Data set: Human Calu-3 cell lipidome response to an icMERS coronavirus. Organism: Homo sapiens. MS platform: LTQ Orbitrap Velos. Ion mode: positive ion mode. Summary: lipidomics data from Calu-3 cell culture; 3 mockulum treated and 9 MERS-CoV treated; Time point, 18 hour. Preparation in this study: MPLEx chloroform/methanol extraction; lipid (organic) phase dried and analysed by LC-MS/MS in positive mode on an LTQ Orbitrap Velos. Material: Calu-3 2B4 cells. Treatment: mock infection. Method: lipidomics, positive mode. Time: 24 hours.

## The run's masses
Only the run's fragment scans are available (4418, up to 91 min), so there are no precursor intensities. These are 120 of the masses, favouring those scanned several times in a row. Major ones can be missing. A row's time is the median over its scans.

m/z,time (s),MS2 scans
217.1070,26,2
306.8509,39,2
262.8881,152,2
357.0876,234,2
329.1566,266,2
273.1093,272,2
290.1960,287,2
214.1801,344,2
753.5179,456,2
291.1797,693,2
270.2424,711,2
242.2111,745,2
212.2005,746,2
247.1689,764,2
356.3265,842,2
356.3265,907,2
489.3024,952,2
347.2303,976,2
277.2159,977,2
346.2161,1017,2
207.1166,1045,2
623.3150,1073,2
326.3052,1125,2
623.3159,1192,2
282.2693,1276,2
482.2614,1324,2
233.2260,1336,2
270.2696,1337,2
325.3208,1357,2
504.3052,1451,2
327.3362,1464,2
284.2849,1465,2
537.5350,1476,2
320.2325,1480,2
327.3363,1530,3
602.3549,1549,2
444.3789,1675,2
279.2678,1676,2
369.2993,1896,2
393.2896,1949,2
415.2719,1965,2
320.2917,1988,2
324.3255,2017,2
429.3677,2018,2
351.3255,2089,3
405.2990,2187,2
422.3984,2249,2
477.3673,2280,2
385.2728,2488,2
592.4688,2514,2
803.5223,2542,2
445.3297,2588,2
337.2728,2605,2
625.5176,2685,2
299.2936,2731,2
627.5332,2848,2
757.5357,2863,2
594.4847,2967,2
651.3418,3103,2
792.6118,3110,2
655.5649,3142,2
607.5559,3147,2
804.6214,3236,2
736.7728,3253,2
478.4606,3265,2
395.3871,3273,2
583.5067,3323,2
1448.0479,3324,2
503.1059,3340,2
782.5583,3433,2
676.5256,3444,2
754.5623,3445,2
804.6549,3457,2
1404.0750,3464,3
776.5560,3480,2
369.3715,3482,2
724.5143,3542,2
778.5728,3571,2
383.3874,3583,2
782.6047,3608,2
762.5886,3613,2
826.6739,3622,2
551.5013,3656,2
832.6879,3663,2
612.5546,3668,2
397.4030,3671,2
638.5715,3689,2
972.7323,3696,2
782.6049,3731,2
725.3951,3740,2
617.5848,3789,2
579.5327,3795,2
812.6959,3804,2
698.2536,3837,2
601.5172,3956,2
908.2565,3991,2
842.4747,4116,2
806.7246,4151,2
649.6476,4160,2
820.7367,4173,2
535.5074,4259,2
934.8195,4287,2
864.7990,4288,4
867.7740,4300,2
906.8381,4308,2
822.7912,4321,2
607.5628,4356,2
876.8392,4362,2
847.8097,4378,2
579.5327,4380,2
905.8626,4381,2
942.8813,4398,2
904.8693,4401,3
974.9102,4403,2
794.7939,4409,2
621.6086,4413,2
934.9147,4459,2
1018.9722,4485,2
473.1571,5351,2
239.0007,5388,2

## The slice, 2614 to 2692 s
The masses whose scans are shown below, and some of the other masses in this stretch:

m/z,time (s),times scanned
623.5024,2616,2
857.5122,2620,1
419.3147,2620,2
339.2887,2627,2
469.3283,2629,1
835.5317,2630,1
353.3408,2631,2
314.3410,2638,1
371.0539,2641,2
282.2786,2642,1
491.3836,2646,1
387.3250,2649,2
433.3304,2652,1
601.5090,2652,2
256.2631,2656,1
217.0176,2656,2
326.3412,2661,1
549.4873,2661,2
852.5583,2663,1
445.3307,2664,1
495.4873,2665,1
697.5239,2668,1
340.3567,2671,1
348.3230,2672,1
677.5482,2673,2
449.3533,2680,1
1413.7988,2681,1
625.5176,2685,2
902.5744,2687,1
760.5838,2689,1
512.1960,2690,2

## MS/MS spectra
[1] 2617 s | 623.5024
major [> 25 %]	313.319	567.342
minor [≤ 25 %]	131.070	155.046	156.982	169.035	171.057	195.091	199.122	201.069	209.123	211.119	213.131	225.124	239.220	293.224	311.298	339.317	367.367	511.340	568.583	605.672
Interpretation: The ion is C41H67O4+. A better scan would help confirm this. Much of the strong signal is not assigned to this ion.

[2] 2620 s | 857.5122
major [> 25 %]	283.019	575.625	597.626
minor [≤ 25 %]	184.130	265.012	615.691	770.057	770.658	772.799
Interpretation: Likely formula C43H79O13P ([M+Na]+, ion C43H79NaO13P+). (p = 0.76).
Fragment ions:
  283.019 C6H13NaO9P+

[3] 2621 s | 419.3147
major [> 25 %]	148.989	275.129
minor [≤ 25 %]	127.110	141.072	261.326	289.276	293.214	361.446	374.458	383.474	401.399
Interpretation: The ion is C26H43O4+. A better scan would help confirm this. Much of the strong signal is not assigned to this ion.

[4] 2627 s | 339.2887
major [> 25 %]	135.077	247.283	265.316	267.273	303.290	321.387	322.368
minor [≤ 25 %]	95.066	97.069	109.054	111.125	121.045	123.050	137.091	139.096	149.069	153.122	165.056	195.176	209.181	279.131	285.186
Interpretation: Best ion formula, uncertain: C21H39O3+. Much of the strong signal is not assigned to this ion.

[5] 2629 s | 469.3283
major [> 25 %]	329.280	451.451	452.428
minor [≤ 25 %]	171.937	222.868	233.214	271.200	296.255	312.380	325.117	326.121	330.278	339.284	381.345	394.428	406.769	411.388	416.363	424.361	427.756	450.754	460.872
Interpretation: Best ion formula, uncertain: C28H46NaO4+. A better scan would help confirm this. Much of the strong signal is not assigned to this ion.

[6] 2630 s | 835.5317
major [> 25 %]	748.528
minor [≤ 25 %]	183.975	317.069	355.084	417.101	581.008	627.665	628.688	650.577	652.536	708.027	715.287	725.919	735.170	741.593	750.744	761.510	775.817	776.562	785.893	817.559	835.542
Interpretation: Best ion formula, uncertain: C43H80O13P+. This ion alone may not settle the call.

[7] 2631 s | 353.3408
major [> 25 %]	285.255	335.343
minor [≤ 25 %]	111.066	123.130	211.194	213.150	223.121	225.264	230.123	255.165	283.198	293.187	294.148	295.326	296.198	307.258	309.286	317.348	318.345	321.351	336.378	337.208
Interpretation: The ion is C23H45O2+. A better scan would help confirm this. Much of the strong signal is not assigned to this ion.

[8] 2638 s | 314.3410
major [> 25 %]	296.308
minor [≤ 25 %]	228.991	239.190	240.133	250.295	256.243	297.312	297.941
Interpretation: Best ion formula, uncertain: C20H44NO+. A better scan would help confirm this. (p = 0.69)

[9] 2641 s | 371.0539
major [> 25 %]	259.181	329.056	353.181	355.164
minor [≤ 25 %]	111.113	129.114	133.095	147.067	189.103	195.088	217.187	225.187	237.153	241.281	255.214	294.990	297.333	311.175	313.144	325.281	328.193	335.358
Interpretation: Likely metal adduct ion. A better scan would help confirm this. (p = 0.76)

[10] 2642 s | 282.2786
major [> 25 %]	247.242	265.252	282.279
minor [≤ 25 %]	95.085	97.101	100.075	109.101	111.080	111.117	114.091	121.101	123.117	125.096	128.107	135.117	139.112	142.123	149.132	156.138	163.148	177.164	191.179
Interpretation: Tentatively the lipid FA 18:1 amide (C18H35NO, [M+H]+). (p = 0.61).
Fragment ions:
  282.279 C18H36NO+ (precursor)
  265.252 C18H33O+ loss of NH3
  247.242 C18H31+ loss of H2O + NH3
  156.138 C9H18NO+ loss of C9H18
  149.132 C11H17+
  142.123 C8H16NO+ loss of C10H20
  139.112 C9H15O+ loss of C9H21N
  135.117 C10H15+
  128.107 C7H14NO+ loss of C11H22
  125.096 C8H13O+ loss of C10H23N
  123.117 C9H15+ loss of C9H21NO
  121.101 C9H13+
  114.091 C6H12NO+ loss of C12H24
  111.117 C8H15+ loss of C10H21NO
  111.080 C7H11O+ loss of C11H25N
  109.101 C8H13+ loss of C10H23NO
  100.075 C5H10NO+ loss of C13H26
  97.101 C7H13+ loss of C11H23NO
  95.085 C7H11+ loss of C11H25NO

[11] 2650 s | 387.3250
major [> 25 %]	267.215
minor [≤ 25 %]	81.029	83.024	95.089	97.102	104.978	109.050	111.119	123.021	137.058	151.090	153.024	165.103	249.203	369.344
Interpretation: The ion is C26H43O2+. A better scan would help confirm this. Much of the strong signal is not assigned to this ion.

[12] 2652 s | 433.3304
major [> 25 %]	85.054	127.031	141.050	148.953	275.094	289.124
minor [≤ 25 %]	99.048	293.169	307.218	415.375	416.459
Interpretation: Best ion formula, uncertain: C27H45O4+. A better scan would help confirm this. Much of the strong signal is not assigned to this ion.

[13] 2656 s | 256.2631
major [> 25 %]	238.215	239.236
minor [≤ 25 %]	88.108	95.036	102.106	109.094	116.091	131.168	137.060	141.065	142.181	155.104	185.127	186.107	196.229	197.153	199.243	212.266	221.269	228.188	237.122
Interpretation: Best ion formula, uncertain: C16H34NO+. Much of the strong signal is not assigned to this ion.

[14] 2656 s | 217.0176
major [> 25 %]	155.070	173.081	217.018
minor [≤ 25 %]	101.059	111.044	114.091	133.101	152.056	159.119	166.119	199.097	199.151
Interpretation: Small ions: 111.044 C6H7O2+.

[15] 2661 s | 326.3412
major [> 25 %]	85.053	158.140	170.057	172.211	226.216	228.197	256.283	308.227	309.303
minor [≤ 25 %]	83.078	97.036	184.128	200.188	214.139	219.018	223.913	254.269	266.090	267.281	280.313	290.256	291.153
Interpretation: No annotation.

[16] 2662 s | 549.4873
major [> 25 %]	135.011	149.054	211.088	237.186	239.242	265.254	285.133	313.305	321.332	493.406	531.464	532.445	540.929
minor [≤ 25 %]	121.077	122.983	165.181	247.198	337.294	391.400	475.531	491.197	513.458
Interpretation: The ion is C35H65O4+. A better scan would help confirm this. Much of the strong signal is not assigned to this ion.

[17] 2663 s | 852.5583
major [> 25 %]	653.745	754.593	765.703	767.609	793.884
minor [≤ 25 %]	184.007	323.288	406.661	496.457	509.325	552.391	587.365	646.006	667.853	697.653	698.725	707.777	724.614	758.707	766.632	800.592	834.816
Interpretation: Best ion formula, uncertain: C43H83NO13P+. This ion alone may not settle the call. Much of the strong signal is not assigned to this ion.

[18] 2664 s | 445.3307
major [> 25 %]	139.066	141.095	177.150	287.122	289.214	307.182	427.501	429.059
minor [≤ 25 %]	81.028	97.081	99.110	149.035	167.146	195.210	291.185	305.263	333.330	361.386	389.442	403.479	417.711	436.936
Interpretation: Best ion formula, uncertain: C28H45O4+. A better scan would help confirm this. Much of the strong signal is not assigned to this ion.

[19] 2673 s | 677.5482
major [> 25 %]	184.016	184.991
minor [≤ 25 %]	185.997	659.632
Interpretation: Likely inorganic or metal-containing ion. A better scan would help confirm this. (p = 0.78)

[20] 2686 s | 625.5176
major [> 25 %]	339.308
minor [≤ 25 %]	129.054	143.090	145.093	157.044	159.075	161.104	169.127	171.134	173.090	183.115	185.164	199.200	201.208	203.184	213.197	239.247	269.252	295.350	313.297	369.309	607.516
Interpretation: The ion is C41H69O4+. A better scan would help confirm this. Much of the strong signal is not assigned to this ion.

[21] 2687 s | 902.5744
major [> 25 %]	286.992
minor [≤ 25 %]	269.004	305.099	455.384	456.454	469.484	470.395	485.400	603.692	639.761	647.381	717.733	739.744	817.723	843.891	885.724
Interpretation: Best ion formula, uncertain: C47H85NO13P+. This ion alone may not settle the call.

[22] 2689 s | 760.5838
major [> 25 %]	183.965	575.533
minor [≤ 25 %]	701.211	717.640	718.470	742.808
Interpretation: Likely the lipid PC 34:1 (C42H82NO8P, [M+H]+). (p = 0.71).
Fragment ions:
  183.965 C2H3NO7P+

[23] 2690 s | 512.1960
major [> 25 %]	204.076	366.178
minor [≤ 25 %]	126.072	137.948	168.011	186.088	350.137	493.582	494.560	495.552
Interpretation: The ion is C20H34NO14+. A better scan would help confirm this.

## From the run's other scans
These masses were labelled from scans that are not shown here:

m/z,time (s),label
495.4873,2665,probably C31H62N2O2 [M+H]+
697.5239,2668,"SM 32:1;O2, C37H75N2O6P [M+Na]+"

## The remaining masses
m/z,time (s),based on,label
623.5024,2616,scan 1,probably C41H67O4+ (the spectrum may be mixed)
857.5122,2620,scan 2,probably C43H79O13P [M+Na]+
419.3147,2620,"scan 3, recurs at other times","probably C26H43O4+ (the spectrum may be mixed) (perhaps background, or a peak's tail)"
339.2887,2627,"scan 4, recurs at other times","tentatively C21H39O3+ (the spectrum may be mixed) (perhaps background, or a peak's tail)"
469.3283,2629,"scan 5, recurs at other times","tentatively C28H46NaO4+ (the spectrum may be mixed) (perhaps background, or a peak's tail)"
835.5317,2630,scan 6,tentatively C43H80O13P+
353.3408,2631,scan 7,probably C23H45O2+ (the spectrum may be mixed)
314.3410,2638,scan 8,tentatively C20H44NO+
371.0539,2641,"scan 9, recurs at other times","probably a metal adduct ion (perhaps background, or a peak's tail)"
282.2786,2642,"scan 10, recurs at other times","tentatively FA 18:1 amide, C18H35NO [M+H]+, usually a lab contaminant (perhaps background, or a peak's tail)"
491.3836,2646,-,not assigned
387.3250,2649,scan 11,probably C26H43O2+ (the spectrum may be mixed)
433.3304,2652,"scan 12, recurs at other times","tentatively C27H45O4+ (the spectrum may be mixed) (perhaps background, or a peak's tail)"
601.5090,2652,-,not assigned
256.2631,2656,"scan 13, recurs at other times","tentatively C16H34NO+ (the spectrum may be mixed) (perhaps background, or a peak's tail)"
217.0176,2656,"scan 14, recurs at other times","not assigned (perhaps background, or a peak's tail)"
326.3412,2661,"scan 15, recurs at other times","not assigned (perhaps background, or a peak's tail)"
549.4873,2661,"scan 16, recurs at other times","probably C35H65O4+ (the spectrum may be mixed) (perhaps background, or a peak's tail)"
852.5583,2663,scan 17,tentatively C43H83NO13P+ (the spectrum may be mixed)
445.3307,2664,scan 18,tentatively C28H45O4+ (the spectrum may be mixed)
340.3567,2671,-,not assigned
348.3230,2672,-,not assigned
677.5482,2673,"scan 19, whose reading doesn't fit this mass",not assigned
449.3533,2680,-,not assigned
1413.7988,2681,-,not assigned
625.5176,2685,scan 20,probably C41H69O4+ (the spectrum may be mixed)
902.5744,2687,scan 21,tentatively C47H85NO13P+
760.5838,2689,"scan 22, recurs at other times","likely PC 34:1, C42H82NO8P [M+H]+ (perhaps background, or a peak's tail)"
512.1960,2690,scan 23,probably C20H34NO14+